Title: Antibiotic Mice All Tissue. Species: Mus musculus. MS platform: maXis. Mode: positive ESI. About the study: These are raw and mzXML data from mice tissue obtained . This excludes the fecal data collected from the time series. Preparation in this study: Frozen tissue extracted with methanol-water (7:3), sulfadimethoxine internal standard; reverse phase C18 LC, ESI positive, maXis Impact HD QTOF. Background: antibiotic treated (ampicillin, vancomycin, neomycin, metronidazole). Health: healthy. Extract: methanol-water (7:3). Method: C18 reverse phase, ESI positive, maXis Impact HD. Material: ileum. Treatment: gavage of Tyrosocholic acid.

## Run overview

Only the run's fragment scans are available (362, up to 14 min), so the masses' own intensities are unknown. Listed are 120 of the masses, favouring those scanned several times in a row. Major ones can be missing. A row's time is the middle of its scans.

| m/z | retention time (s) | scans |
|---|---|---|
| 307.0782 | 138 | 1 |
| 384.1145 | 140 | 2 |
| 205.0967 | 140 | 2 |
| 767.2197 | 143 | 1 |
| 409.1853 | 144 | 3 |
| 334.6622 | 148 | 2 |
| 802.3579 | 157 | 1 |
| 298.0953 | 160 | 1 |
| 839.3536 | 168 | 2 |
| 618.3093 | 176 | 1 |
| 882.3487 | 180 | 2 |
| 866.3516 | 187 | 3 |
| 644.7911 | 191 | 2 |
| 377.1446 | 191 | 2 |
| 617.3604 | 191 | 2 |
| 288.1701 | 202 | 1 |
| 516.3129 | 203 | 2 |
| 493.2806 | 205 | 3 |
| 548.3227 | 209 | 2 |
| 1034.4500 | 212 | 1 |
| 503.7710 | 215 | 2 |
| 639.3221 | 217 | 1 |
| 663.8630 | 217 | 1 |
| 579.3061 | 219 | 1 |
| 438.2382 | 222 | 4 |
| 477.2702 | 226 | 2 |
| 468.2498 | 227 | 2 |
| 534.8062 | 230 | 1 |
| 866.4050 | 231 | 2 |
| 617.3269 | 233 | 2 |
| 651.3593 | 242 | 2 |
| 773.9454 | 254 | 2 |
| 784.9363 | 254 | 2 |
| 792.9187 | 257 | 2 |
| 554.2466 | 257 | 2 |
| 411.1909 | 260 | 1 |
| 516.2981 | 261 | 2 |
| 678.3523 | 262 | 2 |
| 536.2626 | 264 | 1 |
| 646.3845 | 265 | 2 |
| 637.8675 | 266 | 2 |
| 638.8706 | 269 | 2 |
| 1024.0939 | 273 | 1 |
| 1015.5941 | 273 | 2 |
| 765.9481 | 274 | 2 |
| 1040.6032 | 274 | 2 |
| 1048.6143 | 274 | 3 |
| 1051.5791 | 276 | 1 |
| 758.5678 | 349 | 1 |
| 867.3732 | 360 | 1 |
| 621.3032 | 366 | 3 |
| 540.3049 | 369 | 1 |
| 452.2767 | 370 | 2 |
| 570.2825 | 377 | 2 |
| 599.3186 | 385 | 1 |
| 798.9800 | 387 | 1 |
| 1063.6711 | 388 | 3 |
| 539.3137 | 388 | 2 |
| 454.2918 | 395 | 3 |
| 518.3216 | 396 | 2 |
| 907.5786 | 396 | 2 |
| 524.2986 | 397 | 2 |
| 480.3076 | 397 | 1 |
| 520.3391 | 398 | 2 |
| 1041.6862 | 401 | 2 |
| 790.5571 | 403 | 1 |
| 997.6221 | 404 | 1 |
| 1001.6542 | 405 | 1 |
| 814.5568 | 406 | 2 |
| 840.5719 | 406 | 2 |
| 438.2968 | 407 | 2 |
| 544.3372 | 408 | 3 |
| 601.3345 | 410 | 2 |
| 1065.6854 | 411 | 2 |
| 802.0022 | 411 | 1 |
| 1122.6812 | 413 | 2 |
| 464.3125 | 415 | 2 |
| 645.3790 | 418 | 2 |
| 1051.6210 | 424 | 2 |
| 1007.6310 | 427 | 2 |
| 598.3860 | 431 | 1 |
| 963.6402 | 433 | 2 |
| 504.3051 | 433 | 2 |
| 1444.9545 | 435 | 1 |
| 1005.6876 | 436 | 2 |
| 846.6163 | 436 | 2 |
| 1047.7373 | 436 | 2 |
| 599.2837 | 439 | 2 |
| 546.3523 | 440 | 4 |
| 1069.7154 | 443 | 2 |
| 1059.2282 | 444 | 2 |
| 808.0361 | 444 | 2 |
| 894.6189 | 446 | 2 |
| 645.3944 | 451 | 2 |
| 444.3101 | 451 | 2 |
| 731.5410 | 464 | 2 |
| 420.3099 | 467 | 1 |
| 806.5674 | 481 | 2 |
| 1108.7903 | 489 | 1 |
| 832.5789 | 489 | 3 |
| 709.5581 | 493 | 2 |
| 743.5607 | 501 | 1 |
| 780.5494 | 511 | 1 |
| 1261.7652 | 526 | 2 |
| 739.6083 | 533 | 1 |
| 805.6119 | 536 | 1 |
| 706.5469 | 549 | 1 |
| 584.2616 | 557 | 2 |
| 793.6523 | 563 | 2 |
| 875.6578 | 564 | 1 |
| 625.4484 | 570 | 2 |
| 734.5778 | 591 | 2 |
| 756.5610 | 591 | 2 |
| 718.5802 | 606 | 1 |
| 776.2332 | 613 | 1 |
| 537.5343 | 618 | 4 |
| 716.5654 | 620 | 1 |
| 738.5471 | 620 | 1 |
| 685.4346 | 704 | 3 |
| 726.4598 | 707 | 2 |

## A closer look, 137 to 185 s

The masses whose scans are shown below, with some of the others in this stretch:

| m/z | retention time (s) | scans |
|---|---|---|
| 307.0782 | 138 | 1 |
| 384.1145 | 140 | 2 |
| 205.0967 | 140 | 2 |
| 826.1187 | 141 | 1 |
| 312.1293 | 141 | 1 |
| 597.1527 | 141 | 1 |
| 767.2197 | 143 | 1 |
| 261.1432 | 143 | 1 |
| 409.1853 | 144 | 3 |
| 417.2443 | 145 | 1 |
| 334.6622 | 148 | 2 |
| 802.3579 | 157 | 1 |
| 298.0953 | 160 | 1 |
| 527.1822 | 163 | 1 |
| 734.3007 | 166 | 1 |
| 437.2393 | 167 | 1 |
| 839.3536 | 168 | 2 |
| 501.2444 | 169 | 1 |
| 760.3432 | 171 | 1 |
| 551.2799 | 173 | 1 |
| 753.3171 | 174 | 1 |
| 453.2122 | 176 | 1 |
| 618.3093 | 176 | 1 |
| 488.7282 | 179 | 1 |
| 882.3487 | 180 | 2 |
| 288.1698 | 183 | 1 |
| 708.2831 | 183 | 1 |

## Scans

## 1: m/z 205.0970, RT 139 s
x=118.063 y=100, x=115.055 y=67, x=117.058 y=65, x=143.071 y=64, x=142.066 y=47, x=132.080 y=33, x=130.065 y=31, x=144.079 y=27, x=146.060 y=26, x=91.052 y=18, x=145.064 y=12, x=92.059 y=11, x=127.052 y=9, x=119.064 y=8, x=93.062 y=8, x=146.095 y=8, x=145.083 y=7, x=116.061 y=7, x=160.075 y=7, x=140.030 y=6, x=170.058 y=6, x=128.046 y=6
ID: Composition C11H13N2O2+; not identified further. Class: Indoles and derivatives. This scan alone may not settle the call.
Peak assignments: 115.055: C9H7+ (C2H6N2O2 lost) | 117.058: C8H7N+• | 130.065: C9H8N+ (C2H5NO2 lost) | 132.080: C9H10N+ (C2H3NO2 lost) | 142.066: C10H8N+ (CH5NO2 lost) | 146.060: C9H8NO+ (C2H5NO lost) | 146.095: C10H12N+ (CHNO2 lost) | 160.075: C10H10NO+ (CH3NO lost)

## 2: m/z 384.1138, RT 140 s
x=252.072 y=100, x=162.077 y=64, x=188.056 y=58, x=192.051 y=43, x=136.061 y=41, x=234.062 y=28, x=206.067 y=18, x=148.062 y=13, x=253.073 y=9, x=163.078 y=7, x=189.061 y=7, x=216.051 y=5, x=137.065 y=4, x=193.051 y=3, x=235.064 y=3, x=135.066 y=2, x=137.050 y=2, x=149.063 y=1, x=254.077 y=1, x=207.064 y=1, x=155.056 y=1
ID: [M+H]+, C14H17N5O8, O=C(O)CC(Nc1ncnc2c1ncn2C1OC(CO)C(O)C1O)C(=O)O, S-N6-succinyladenosine [level 2]. (Nucleosides, nucleotides, and analogues > Purine nucleosides).
Peak assignments: 148.062: C6H6N5+ | 162.077: C7H8N5+ | 206.067: C8H8N5O2+

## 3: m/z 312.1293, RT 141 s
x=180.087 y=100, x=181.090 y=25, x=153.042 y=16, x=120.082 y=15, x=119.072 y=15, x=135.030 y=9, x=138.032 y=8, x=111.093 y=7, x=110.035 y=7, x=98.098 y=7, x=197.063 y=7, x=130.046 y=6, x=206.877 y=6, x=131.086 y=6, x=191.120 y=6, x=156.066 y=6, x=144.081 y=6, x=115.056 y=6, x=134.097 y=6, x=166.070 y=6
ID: [M+H]+ of C12H17N5O5; a weak lead is N2,N2-Dimethylguanosine, CN(C)c1nc2c(ncn2C2OC(CO)C(O)C2O)c(=O)[nH]1 or something close to it. Class: Purine nucleosides.
Peak assignments: 110.035: C4H4N3O+ | 119.072: C8H9N+• | 134.097: C9H12N+ | 135.030: C5H3N4O+ | 144.081: C10H10N+ | 153.042: C7H7NO3+• | 166.070: C5H12NO5+ | 180.087: C6H14NO5+
Chance of each structure for C12H17N5O5 [M+H]+: N2,N2-Dimethylguanosine, CN(C)c1nc2c(ncn2C2OC(CO)C(O)C2O)c(=O)[nH]1 0.34 | not listed 0.66

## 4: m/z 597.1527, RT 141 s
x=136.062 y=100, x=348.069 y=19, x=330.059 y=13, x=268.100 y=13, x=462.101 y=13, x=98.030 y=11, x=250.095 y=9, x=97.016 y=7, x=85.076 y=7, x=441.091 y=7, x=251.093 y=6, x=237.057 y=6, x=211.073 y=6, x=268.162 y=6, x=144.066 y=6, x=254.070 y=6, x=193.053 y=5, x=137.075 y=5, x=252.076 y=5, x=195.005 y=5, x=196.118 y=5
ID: C20H26N10O10P+; most likely C20H25N10O10P as [M+H]+. No structure assigned. Class: Purine nucleotides. This scan alone may not settle the call.
Peak assignments: 85.076: C4H9N2+ | 136.062: C5H6N5+ | 144.066: C6H10NO3+ | 195.005: C5H8O6P+
Chance of each structure for C20H25N10O10P [M+H]+: Nc1ncnc2c1ncn2C1OC(COP(=O)(O)OC2C(CO)OC(n3cnc4c(N)ncnc43)C2O)C(O)C1O 0.35 | Nc1ncnc2c1ncn2C1OC(COP(=O)(O)OC2C(O)C(CO)OC2n2cnc3c(N)ncnc32)C(O)C1O 0.09 | not listed 0.56

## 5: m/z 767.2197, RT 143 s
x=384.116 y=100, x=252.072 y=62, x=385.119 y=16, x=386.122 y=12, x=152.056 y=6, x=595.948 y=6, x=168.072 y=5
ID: Elutes with scan 2, and together they fit one molecule, C14H17N5O8, as [M+H]+ there and [2M+H]+ here. Likely S-N6-succinyladenosine, O=C(O)CC(Nc1ncnc2c1ncn2C1OC(CO)C(O)C1O)C(=O)O (C14H17N5O8, [2M+H]+). This ion alone may not settle the call.

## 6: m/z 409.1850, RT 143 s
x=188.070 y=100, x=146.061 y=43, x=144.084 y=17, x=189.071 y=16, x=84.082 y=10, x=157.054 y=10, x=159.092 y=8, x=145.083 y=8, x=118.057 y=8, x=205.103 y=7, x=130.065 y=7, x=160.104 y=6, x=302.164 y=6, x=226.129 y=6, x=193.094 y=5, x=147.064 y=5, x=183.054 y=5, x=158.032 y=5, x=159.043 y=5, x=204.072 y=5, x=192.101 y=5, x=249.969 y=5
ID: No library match. No formula scored well. Small ions: 159.092 C10H11N2+, 130.065 C9H8N+.

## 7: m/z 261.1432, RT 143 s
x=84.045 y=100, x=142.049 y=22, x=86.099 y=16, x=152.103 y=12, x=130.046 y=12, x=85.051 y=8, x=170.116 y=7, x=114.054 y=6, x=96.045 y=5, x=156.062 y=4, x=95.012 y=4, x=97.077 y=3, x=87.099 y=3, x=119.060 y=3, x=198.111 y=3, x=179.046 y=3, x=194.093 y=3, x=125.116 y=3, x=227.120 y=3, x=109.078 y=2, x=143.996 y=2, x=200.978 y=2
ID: C11H21N2O5+; most likely C11H20N2O5 as [M+H]+. No structure assigned. Class: Carboxylic acids and derivatives. This scan alone may not settle the call.
Peak assignments: 84.045: C4H6NO+ | 96.045: C5H6NO+ | 142.049: C6H8NO3+

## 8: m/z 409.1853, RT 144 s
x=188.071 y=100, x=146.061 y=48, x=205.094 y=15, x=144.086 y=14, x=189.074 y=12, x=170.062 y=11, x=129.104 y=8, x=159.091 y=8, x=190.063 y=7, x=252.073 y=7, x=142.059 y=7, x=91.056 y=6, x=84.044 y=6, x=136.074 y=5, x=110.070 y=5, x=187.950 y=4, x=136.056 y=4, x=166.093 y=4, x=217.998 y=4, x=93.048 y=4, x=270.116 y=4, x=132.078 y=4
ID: Tentative composition C22H25N4O4+. This scan alone may not settle the call.
Peak assignments: 84.044: C4H6NO+ | 110.070: C5H8N3+ | 159.091: C10H11N2+ | 188.071: C11H10NO2+ | 205.094: C6H13N4O4+

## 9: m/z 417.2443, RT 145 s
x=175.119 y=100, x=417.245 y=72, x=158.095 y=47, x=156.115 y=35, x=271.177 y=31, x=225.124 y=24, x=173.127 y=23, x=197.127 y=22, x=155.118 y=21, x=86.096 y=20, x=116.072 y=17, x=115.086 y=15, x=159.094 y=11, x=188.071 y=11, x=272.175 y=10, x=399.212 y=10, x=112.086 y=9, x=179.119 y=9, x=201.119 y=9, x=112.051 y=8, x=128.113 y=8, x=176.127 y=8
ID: Tentative composition C17H33N6O6+.
Peak assignments: 86.096: C5H12N+ | 112.051: C4H6N3O+ | 112.086: C5H10N3+ | 115.086: C5H11N2O+ | 155.118: C8H15N2O+ | 175.119: C6H15N4O2+ | 176.127: C8H18NO3+ | 188.071: C11H10NO2+ | 197.127: C8H15N5O+• | 225.124: C11H17N2O3+ | 271.177: C12H23N4O3+ | 272.175: C16H22N3O+ | 417.245: C17H33N6O6+ precursor
Chance of each structure for C17H32N6O6 [M+H]+: CC(C)CC(NC(=O)CCC(N)C(=O)O)C(=O)NC(CCCN=C(N)N)C(=O)O 0.20 | glutamylisoleucylarginine, CCC(C)C(NC(=O)C(N)CCC(=O)O)C(=O)NC(CCCN=C(N)N)C(=O)O 0.07 | glutamylleucylarginine, CC(C)CC(NC(=O)C(N)CCC(=O)O)C(=O)NC(CCCN=C(N)N)C(=O)O 0.03 | CCC(C)C(NC(=O)C(N)C(C)C(=O)O)C(=O)NC(CCCN=C(N)N)C(=O)O (in silico) 0.03 | not listed 0.67

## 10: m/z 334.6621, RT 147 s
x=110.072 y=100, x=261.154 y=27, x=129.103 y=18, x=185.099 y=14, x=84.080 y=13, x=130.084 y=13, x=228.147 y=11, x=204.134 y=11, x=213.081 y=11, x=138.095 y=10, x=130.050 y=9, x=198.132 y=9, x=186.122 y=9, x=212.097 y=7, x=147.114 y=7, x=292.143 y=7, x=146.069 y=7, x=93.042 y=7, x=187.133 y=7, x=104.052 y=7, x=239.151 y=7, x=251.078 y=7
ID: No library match. No formula scored well. Small ions: 130.050 C5H8NO3+, 84.080 C5H10N+.

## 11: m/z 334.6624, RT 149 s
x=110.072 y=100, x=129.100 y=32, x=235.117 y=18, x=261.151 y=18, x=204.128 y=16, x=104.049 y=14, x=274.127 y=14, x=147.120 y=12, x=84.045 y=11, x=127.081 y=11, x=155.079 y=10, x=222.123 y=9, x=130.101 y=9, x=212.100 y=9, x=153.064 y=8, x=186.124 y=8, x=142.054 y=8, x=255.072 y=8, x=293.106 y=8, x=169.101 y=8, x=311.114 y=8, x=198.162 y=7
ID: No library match. No formula scored well. Small ions: 104.049 C7H6N+, 84.045 C4H6NO+.

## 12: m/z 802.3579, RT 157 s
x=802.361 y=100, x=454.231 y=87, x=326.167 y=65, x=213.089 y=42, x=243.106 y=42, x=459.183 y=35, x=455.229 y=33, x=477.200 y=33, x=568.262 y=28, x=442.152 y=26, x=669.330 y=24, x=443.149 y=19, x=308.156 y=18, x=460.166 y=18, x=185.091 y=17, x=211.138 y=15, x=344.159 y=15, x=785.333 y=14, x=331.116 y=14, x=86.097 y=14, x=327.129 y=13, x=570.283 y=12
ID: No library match. No formula scored well. Neutral losses: NH3 to 785.333. Small ions: 86.097 C5H12N+.

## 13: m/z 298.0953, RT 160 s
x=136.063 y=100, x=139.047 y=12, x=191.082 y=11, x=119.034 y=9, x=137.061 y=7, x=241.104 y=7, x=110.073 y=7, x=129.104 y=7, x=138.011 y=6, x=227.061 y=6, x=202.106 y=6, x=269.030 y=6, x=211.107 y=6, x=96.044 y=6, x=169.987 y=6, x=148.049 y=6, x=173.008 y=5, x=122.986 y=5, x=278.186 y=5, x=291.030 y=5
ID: Tentatively 5'-methylthioadenosine, CSCC1OC(n2cnc3c(N)ncnc32)C(O)C1O (C11H15N5O3S, [M+H]+). This scan alone may not settle the call.
Peak assignments: 96.044: C5H6NO+ | 136.063: C7H8N2O+• | 138.011: C5H4N3S+ | 191.082: C10H11N2O2+
Chance of each structure for C11H15N5O3S [M+H]+: 5'-methylthioadenosine, CSCC1OC(n2cnc3c(N)ncnc32)C(O)C1O 0.65 | not listed 0.35

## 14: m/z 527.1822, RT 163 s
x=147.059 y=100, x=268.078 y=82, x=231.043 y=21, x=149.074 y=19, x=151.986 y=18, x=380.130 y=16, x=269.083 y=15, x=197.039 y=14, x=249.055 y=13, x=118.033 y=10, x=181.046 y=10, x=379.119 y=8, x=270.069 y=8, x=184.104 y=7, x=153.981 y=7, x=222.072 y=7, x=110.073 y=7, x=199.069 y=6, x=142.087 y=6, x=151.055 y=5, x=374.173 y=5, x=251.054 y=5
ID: C19H35N4O9S2+; most likely C19H34N4O9S2 as [M+H]+. No structure assigned. Class: Carboxylic acids and derivatives.
Peak assignments: 118.033: C4H8NOS+ | 142.087: C7H12NO2+ | 147.059: C5H11N2OS+ | 149.074: C5H13N2OS+ | 151.055: C12H7+ | 153.981: C2H4NO5S+ | 231.043: C8H11N2O4S+ | 251.054: C12H11O6+ | 270.069: C14H12N3OS+ | 374.173: C16H28N3O5S+ | 380.130: C14H26N3O5S2+
Chance of each structure for C19H34N4O9S2 [M+H]+: CC(C)(CO)C(O)C(=O)NCCC(=O)NCCSSCC(NC(=O)CCC(N)C(=O)O)C(=O)O (in silico) 0.21 | not listed 0.79

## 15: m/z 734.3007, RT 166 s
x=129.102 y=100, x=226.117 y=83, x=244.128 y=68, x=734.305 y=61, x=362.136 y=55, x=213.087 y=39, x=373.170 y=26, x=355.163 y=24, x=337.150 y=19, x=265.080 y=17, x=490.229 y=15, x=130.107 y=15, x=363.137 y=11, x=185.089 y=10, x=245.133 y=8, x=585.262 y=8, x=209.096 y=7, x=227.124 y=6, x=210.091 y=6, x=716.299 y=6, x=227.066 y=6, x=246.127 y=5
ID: C29H48N7O13S+; most likely C29H47N7O13S as [M+H]+. No structure assigned.
Peak assignments: 129.102: C6H13N2O+ | 227.066: C9H11N2O5+ | 265.080: C16H13N2S+ | 734.305: C29H48N7O13S+ precursor

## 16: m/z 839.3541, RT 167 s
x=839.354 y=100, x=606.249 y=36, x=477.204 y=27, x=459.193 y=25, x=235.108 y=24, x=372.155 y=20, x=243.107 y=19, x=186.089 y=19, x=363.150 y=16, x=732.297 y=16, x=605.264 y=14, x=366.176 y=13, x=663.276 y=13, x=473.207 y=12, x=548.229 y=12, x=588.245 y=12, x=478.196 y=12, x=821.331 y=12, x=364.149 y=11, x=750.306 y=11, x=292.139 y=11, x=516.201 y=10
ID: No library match. No formula scored well.

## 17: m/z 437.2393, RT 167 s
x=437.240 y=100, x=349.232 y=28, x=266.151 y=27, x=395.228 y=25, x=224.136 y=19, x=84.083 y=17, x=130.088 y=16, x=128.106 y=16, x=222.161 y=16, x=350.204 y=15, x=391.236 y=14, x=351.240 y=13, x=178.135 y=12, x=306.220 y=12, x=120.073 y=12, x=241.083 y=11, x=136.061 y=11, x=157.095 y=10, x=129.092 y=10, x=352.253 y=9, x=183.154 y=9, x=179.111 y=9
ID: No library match. No formula scored well. Neutral losses: C2H2O to 395.228, C3H2O3 to 351.240.

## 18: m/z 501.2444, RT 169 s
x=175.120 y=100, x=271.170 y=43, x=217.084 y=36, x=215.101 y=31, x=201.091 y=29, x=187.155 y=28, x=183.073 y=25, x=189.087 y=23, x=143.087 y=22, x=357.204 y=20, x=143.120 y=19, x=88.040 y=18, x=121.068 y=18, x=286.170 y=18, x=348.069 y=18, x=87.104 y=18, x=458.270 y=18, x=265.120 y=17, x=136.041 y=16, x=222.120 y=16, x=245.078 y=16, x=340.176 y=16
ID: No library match. No formula scored well. Small ions: 88.040 C3H6NO2+.

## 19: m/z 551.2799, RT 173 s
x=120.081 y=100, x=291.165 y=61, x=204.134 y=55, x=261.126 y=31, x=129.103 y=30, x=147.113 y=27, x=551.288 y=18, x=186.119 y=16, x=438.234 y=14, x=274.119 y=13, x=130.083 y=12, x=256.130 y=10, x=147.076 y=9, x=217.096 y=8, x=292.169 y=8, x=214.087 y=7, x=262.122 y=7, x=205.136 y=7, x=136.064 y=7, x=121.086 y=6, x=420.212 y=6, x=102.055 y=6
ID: C25H39N6O8+; most likely C25H38N6O8 as [M+H]+. No structure assigned. Class: Polypeptides.
Peak assignments: 102.055: C4H8NO2+ | 120.081: C8H10N+ | 129.103: C6H13N2O+ | 147.076: C5H11N2O3+ | 147.113: C6H15N2O2+ | 204.134: C8H18N3O3+ | 214.087: C13H12NO2+ | 217.096: C12H13N2O2+ | 261.126: C19H17O+ | 262.122: C18H16NO+ | 274.119: C14H16N3O3+ | 291.165: C11H23N4O5+ | 420.212: C21H30N3O6+ | 438.234: C20H32N5O6+ | 551.288: C25H39N6O8+ precursor
Chance of each structure for C25H38N6O8 [M+H]+: CC(=O)NC(C)C(=O)NC(Cc1ccccc1)C(=O)NC(CO)C(=O)NCC(=O)NC(CCCCN)C(=O)O (in silico) 0.23 | not listed 0.77

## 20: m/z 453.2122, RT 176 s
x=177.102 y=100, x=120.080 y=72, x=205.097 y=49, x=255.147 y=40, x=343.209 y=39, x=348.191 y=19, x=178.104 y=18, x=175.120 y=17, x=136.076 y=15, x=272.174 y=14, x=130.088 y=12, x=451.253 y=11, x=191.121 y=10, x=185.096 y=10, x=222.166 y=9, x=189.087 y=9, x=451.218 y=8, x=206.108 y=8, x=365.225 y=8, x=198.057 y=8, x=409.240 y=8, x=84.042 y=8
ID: Composition C24H29N4O5+; not identified further.
Peak assignments: 120.080: C8H10N+ | 136.076: C8H10NO+ | 177.102: C10H13N2O+ | 185.096: C13H13O+ | 189.087: C7H13N2O4+ | 205.097: C11H13N2O2+ | 255.147: C13H21NO4+• | 272.174: C16H22N3O+ | 348.191: C18H26N3O4+

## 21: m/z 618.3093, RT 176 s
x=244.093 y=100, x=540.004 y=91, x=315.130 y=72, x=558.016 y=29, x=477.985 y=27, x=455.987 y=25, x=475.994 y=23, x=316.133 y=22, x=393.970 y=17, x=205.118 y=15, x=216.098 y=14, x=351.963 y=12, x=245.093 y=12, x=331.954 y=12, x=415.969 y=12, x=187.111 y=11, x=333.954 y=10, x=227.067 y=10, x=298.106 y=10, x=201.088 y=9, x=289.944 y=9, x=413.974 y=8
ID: C25H44N7O11+; most likely C25H43N7O11 as [M+H]+. No structure assigned. Some main peaks are unassigned, so the spectrum may be mixed.

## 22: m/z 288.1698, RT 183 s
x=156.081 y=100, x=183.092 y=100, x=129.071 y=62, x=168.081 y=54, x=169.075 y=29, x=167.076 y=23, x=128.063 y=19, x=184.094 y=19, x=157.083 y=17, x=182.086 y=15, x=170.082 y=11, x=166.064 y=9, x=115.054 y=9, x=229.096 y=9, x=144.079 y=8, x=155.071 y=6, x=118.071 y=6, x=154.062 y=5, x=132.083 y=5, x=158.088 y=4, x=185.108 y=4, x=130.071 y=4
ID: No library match. No formula scored well. Small ions: 156.081 C11H10N+, 115.054 C9H7+.

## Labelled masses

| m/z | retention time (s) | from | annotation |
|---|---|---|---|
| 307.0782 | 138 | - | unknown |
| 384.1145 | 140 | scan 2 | putatively S-N6-succinyladenosine, C14H17N5O8 [M+H]+ |
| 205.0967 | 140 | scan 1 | probably C11H13N2O2+ |
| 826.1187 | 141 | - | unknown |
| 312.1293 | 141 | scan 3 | tentatively N2,N2-Dimethylguanosine or an isomer, C12H17N5O5 [M+H]+ |
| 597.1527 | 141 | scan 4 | probably C20H25N10O10P [M+H]+ |
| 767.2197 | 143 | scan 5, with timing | probably [2M+H]+ of the molecule that gives 384.1145 (putatively S-N6-succinyladenosine) |
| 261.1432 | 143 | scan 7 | probably C11H20N2O5 [M+H]+ |
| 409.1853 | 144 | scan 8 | tentatively C22H25N4O4+ |
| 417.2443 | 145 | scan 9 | tentatively C17H33N6O6+ |
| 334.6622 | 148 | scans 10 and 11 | unknown |
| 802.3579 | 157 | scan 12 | unknown |
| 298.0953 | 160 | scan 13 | tentatively 5'-methylthioadenosine, C11H15N5O3S [M+H]+ |
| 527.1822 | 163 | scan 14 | probably C19H34N4O9S2 [M+H]+ |
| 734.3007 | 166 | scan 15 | probably C29H47N7O13S [M+H]+ |
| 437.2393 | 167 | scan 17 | unknown |
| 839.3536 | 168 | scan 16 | unknown |
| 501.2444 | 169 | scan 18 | unknown |
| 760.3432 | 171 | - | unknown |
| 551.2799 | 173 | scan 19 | probably C25H38N6O8 [M+H]+ |
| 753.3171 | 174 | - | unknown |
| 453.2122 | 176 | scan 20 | C24H29N4O5+ |
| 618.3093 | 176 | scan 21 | probably C25H43N7O11 [M+H]+ (the spectrum may be mixed) |
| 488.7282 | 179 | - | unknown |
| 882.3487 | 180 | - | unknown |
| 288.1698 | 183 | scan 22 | unknown |
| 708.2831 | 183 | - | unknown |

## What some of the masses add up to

- At 140 s, 2 masses probably come from one molecule, putatively S-N6-succinyladenosine (C14H17N5O8): 384.1145 [M+H]+ and 767.2197 [2M+H]+.